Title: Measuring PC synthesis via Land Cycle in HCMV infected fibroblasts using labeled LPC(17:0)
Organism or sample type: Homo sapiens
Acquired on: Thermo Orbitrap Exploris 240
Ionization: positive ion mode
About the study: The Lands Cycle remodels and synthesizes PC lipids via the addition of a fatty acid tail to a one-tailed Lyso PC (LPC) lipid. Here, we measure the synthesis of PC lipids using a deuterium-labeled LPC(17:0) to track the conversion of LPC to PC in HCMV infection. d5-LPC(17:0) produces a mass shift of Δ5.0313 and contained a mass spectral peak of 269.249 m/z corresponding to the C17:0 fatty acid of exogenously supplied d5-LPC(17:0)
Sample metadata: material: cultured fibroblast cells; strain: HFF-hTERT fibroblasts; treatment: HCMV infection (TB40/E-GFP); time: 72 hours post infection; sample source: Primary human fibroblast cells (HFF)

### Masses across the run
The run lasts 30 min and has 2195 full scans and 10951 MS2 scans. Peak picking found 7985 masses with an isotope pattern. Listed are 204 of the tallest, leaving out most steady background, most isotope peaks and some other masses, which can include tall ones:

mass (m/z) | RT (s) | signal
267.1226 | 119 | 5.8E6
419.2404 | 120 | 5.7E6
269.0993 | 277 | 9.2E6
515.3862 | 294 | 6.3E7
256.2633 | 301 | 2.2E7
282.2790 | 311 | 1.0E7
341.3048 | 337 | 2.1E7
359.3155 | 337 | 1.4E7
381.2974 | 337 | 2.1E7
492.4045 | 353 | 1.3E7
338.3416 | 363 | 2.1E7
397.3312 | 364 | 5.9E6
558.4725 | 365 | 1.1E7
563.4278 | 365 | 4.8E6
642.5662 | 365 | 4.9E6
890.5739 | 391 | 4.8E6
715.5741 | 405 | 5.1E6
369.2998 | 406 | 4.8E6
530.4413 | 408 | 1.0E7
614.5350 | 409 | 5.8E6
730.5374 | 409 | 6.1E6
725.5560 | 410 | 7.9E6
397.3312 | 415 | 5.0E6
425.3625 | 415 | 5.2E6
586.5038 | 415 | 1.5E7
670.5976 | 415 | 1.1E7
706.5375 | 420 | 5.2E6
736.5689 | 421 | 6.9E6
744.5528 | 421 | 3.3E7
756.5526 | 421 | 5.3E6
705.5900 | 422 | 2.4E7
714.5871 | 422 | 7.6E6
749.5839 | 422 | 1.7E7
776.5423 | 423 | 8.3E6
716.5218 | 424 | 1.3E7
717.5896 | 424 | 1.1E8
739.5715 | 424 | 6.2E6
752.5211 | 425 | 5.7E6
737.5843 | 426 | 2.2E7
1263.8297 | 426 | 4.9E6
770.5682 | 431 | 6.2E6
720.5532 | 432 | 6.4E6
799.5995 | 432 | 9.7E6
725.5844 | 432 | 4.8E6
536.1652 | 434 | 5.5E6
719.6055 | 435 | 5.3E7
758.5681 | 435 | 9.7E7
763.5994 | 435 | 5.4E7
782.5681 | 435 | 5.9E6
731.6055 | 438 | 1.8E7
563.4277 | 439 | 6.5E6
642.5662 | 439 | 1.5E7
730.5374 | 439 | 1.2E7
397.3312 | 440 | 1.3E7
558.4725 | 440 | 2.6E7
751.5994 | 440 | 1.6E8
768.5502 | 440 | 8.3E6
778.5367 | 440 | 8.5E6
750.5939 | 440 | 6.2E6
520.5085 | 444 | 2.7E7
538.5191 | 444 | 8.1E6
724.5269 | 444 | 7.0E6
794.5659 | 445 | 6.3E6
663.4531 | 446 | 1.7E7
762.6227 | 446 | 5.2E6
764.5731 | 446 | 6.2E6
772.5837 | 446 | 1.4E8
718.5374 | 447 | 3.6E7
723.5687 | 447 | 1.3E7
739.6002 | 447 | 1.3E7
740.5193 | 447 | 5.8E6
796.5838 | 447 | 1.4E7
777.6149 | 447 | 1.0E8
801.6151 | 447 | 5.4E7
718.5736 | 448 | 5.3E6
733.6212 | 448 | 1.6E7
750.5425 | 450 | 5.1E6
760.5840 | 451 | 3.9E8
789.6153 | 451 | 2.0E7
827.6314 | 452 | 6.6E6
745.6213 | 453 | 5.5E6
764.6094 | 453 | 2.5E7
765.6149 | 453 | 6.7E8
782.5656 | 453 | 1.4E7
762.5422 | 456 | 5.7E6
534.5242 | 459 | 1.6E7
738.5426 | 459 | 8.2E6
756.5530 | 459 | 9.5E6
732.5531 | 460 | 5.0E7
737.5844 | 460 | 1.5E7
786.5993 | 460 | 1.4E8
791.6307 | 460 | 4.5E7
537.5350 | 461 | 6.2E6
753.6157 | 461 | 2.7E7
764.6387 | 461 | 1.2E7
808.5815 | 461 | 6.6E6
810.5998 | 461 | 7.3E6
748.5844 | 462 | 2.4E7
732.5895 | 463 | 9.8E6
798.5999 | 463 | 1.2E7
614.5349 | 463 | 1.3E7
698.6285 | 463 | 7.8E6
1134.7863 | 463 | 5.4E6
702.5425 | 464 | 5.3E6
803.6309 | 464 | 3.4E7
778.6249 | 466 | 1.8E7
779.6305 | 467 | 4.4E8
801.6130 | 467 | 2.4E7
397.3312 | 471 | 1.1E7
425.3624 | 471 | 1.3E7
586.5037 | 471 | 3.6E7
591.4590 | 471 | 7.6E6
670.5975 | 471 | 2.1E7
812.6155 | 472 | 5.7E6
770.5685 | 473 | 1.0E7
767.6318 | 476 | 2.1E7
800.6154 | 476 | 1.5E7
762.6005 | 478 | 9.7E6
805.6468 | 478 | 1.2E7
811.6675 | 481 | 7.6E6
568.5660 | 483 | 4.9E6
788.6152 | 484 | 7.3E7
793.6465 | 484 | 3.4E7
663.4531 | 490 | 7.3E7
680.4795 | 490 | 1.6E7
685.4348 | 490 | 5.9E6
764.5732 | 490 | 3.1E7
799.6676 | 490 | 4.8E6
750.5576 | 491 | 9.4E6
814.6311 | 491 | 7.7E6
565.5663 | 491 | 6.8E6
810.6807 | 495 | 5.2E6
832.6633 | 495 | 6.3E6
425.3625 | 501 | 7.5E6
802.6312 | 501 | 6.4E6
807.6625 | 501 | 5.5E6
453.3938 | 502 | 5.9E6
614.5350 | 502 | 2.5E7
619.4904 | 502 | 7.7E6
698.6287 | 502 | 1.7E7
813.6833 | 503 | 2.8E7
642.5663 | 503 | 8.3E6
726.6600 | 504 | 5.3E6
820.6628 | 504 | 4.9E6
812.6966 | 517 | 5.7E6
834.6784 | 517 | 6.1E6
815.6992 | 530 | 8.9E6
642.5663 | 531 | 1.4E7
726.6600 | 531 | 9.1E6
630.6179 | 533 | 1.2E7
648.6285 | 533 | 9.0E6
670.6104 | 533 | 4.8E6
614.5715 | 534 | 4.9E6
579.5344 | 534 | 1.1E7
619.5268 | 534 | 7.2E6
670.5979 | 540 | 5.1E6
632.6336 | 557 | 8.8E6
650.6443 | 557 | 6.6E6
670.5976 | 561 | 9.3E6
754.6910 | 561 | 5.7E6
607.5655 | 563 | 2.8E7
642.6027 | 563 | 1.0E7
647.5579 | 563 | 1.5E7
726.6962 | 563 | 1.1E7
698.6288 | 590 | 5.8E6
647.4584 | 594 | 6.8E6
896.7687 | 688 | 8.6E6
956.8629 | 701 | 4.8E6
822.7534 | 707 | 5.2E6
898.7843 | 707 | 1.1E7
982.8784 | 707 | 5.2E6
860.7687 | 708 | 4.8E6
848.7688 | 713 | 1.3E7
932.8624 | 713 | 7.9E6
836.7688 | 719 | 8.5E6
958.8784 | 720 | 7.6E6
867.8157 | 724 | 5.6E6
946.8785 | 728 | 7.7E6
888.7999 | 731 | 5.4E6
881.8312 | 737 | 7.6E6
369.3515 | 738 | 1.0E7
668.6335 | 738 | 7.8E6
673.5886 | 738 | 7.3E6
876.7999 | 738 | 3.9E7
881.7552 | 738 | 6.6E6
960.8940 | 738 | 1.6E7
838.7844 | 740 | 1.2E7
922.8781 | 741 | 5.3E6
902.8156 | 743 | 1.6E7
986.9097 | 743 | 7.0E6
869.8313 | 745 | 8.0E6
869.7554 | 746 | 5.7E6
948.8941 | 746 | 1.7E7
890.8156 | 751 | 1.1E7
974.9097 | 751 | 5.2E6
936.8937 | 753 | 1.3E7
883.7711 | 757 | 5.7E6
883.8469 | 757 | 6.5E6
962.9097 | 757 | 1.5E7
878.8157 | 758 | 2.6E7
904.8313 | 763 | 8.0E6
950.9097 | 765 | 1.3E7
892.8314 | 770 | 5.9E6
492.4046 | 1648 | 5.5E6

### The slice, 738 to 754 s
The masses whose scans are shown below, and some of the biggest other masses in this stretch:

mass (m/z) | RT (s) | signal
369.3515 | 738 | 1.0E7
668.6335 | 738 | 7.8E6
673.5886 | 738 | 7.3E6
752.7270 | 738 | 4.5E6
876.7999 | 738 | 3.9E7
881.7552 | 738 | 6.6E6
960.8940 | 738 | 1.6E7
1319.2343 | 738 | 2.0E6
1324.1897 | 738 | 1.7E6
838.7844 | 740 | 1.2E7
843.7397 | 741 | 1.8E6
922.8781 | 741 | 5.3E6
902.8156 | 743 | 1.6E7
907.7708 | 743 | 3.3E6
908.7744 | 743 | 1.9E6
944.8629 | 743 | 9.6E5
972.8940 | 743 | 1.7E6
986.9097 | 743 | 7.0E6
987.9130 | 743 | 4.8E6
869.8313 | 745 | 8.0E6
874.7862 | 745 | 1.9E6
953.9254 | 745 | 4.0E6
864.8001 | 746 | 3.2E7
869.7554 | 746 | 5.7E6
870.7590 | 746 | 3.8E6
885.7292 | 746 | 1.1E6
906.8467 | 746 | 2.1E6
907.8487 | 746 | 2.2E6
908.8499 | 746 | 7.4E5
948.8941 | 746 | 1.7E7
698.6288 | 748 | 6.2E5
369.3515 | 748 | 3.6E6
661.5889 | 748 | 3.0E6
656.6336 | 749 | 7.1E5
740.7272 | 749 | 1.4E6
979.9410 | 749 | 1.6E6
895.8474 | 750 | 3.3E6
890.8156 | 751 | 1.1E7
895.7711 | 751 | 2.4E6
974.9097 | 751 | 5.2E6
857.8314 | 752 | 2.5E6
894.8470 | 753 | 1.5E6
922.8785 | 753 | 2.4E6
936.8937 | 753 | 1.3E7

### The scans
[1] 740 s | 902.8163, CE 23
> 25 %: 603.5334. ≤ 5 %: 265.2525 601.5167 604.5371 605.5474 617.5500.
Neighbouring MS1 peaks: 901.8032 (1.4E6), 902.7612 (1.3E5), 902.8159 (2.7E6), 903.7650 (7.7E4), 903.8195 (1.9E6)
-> Lipid: TG 54:3 (C57H104O6, [M+NH4]+).
Fragment ions:
- 603.5334 C39H71O4+

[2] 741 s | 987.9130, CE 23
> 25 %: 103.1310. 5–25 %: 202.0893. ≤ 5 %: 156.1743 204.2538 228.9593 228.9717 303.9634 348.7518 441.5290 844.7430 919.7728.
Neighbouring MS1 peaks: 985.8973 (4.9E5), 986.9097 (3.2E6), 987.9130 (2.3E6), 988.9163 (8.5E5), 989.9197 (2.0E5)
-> Ion formula probably C63H120NO6+. What was isolated is the M+1 isotope of that ion.

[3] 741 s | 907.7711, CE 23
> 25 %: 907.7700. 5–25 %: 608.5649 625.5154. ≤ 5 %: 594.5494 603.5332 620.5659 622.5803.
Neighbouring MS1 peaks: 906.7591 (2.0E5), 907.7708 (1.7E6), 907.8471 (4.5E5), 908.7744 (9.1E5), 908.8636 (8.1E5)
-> Appears at about the same time as scan 1, and together they fit one molecule, C57H104O6, as [M+NH4]+ there and [M+Na]+ here. That would make the ion C57H104NaO6+.

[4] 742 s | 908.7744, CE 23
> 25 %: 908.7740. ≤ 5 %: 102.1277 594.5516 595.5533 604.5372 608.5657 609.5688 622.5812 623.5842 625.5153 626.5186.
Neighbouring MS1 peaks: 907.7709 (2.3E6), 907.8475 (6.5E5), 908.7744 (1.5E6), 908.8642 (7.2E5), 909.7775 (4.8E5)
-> Ion formula C57H104NaO6+; adduct and structure open. What was isolated is the M+1 isotope of that ion.

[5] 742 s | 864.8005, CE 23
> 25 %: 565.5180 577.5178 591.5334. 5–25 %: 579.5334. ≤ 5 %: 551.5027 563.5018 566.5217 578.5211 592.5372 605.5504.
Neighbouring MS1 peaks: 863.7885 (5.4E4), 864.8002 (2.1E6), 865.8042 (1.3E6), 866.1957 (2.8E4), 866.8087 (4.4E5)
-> [M+NH4]+ of TG 51:1, C54H102O6 (rule-based lipid annotation).
Fragment ions:
- 591.5334 C38H71O4+
- 579.5334 C37H71O4+
- 577.5178 C37H69O4+
- 565.5180 C36H69O4+
- 563.5018 C36H67O4+

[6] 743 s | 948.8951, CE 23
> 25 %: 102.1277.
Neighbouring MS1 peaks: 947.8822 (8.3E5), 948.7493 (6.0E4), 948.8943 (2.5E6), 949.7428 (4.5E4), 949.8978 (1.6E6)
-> Ion formula probably C60H118NO6+. A better scan would help confirm this.

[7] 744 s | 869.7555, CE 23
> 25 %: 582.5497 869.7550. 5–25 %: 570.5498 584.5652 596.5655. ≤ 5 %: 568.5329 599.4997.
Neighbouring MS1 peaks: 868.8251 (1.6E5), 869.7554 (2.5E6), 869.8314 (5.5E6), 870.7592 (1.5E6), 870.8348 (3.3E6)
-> Comes out with scan 5, and the two masses fit one molecule, C54H102O6, as [M+NH4]+ there and [M+Na]+ here. The ion is then C54H102NaO6+.

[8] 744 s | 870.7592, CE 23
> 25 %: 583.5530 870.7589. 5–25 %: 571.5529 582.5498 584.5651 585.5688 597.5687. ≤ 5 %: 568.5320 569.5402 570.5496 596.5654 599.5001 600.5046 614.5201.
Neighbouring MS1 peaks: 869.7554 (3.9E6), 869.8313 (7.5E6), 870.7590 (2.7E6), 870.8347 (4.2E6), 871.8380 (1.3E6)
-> Ion formula C54H102NaO6+; adduct and structure open. What was isolated is the M+1 isotope of that ion. The spectrum may be mixed.

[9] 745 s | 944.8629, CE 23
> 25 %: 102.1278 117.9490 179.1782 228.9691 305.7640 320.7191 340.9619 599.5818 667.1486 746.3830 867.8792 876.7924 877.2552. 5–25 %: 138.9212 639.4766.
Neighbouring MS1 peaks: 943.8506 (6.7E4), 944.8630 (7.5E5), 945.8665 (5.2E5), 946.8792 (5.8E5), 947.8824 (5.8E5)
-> Ion formula probably C60H114NO6+.

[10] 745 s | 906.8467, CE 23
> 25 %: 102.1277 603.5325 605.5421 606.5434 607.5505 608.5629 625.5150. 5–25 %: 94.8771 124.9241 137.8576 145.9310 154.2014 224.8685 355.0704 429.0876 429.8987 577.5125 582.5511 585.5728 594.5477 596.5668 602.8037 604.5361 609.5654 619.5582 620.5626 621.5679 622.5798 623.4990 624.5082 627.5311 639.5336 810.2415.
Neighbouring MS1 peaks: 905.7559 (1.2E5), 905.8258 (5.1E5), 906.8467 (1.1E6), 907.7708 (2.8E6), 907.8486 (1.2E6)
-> Ion formula probably C57H112NO6+.

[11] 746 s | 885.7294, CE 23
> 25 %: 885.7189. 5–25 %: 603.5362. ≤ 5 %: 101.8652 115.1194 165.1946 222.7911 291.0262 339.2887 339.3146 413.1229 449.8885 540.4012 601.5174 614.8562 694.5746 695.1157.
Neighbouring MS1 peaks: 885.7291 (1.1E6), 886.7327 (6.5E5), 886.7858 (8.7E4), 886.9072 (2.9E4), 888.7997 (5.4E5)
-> Elutes with scan 5, and together they fit one molecule, C54H102O6, as [M+NH4]+ there and [M+K]+ here. So this ion is probably C54H102KO6+.

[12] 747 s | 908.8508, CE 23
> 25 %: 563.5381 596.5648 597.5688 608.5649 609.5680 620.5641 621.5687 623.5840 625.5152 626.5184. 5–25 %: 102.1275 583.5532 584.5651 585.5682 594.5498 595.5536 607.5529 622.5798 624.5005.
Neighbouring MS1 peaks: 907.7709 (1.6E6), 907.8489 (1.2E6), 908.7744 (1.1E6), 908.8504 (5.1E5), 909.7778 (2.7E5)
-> Ion formula probably C57H112NO6+. What was isolated is the M+2 isotope of that ion. The spectrum may be mixed.

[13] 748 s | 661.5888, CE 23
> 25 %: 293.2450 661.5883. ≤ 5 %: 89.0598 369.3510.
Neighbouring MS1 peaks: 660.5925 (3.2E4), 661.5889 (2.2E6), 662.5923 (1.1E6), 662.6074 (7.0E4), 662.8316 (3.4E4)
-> Likely CCCCCCCCCCCCCCCCC(=O)OC1CCC2(C)C(=CCC3C2CCC2(C)C(C(C)CCCC(C)C)CCC32)C1 or a close isomer (C44H78O2, [M+Na]+). A better scan would help confirm this.
Fragment ions:
- 661.5883 C44H78NaO2+ (precursor)
- 369.3510 C27H45+
- 293.2450 C17H34NaO2+
Candidates for C44H78O2 [M+Na]+, with the chance of each:
- CCCCCCCCCCCCCCCCC(=O)OC1CCC2(C)C(=CCC3C2CCC2(C)C(C(C)CCCC(C)C)CCC32)C1 0.19
- CCCCCCCCCCCCCCC(C=O)COC1CCC2(C)C(=CCC3C2CCC2(C)C(C(C)CCCC(C)C)CCC32)C1 0.03
- something else 0.78

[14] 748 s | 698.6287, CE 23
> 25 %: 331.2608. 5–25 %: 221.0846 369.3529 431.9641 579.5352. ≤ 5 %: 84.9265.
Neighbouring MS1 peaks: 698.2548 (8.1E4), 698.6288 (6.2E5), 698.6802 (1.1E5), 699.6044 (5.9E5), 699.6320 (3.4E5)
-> Ion formula C42H84NO6+; adduct and structure open. A better scan would help confirm this.

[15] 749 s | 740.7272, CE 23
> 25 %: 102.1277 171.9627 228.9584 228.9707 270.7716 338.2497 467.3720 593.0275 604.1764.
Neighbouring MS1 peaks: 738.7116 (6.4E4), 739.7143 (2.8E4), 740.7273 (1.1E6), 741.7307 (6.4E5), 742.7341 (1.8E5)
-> Ion formula probably C50H94NO2+. Much of the strong signal is not assigned to this ion.

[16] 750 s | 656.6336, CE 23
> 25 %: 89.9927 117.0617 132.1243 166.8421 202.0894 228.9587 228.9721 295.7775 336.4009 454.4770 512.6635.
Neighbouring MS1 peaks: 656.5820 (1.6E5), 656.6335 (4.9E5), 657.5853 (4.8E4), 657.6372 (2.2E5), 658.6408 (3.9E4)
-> Comes out with scan 13, and the two masses fit one molecule, C44H78O2, as [M+Na]+ there and [M+NH4]+ here. So this ion is probably C44H82NO2+.

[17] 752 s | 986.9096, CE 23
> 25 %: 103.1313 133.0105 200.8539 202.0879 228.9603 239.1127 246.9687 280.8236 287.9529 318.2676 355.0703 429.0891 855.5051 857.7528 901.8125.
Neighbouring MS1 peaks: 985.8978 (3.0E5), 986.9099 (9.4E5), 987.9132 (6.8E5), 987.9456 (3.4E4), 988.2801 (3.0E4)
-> Ion formula probably C63H120NO6+. Much of the strong signal is not assigned to this ion.

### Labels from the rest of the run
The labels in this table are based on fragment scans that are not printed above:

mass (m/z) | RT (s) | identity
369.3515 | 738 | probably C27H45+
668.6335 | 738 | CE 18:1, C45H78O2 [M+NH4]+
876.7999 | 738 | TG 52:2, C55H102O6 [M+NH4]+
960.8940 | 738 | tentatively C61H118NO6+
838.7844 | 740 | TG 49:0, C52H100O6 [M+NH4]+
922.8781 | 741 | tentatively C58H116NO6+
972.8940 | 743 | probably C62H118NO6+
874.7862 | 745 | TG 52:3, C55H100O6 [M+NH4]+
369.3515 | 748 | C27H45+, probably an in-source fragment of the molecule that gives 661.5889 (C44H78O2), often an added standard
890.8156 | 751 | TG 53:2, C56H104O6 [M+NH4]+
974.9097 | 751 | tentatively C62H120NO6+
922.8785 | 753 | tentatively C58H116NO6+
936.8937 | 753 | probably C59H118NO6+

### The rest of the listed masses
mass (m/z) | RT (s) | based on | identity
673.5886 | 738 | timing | probably [M+Na]+ of the molecule that gives 668.6335 (CE 18:1)
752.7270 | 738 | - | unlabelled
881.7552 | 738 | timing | probably [M+Na]+ of the molecule that gives 876.7999 (TG 52:2)
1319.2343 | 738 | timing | probably [2M+NH4]+ of the molecule that gives 668.6335 (CE 18:1)
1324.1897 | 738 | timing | probably [2M+Na]+ of the molecule that gives 668.6335 (CE 18:1)
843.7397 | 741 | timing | probably [M+Na]+ of the molecule that gives 838.7844 (TG 49:0)
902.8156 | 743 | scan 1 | TG 54:3, C57H104O6 [M+NH4]+
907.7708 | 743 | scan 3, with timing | probably [M+Na]+ of the molecule that gives 902.8156 (TG 54:3)
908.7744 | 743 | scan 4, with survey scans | probably an isotope peak of 907.7708
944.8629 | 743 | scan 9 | tentatively C60H114NO6+
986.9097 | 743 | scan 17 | tentatively C63H120NO6+ (the spectrum may be mixed)
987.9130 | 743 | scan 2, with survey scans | probably an isotope peak of 986.9097
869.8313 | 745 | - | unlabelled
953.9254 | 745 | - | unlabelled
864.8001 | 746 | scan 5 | TG 51:1, C54H102O6 [M+NH4]+
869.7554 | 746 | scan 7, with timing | probably [M+Na]+ of the molecule that gives 864.8001 (TG 51:1)
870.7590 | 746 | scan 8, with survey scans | probably an isotope peak of 869.7554
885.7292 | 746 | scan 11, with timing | probably [M+K]+ of the molecule that gives 864.8001 (TG 51:1)
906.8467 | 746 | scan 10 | tentatively C57H112NO6+
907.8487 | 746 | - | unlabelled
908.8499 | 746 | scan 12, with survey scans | probably an isotope peak of 907.8487
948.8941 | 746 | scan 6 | tentatively C60H118NO6+
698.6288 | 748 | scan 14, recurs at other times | probably C42H84NO6+ (perhaps background, or a peak's tail)
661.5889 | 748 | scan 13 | likely CCCCCCCCCCCCCCCCC(=O)OC1CCC2(C)C(=CCC3C2CCC2(C)C(C(C)CCCC(C)C)CCC32)C1 or an isomer, C44H78O2 [M+Na]+, often an added standard
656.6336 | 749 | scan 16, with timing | probably [M+NH4]+ of the molecule that gives 661.5889 (C44H78O2), often an added standard
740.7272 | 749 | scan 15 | tentatively C50H94NO2+ (the spectrum may be mixed)
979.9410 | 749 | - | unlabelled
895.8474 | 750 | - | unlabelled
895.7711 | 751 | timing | probably [M+Na]+ of the molecule that gives 890.8156 (TG 53:2)
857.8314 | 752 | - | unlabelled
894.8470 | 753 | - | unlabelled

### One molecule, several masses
- At 738 s, 2 masses probably come from one molecule, TG 52:2 (C55H102O6): 876.7999 [M+NH4]+ and 881.7552 [M+Na]+.
- At 738 s, 4 masses probably come from one molecule, CE 18:1 (C45H78O2): 668.6335 [M+NH4]+, 673.5886 [M+Na]+, 1324.1897 [2M+Na]+ and 1319.2343 [2M+NH4]+.
- At 740 s, 2 masses probably come from one molecule, TG 49:0 (C52H100O6): 838.7844 [M+NH4]+ and 843.7397 [M+Na]+.
- At 743 s, 2 masses probably come from one molecule, TG 54:3 (C57H104O6): 902.8156 [M+NH4]+ and 907.7708 [M+Na]+.
- At 746 s, 3 masses probably come from one molecule, TG 51:1 (C54H102O6): 864.8001 [M+NH4]+, 869.7554 [M+Na]+ and 885.7292 [M+K]+.
- At 748 s, 3 masses probably come from one molecule, likely CCCCCCCCCCCCCCCCC(=O)OC1CCC2(C)C(=CCC3C2CCC2(C)C(C(C)CCCC(C)C)CCC32)C1 or an isomer (C44H78O2), often an added standard: 661.5889 [M+Na]+, 656.6336 [M+NH4]+ and 369.3515 fragment.
- At 751 s, 2 masses probably come from one molecule, TG 53:2 (C56H104O6): 890.8156 [M+NH4]+ and 895.7711 [M+Na]+.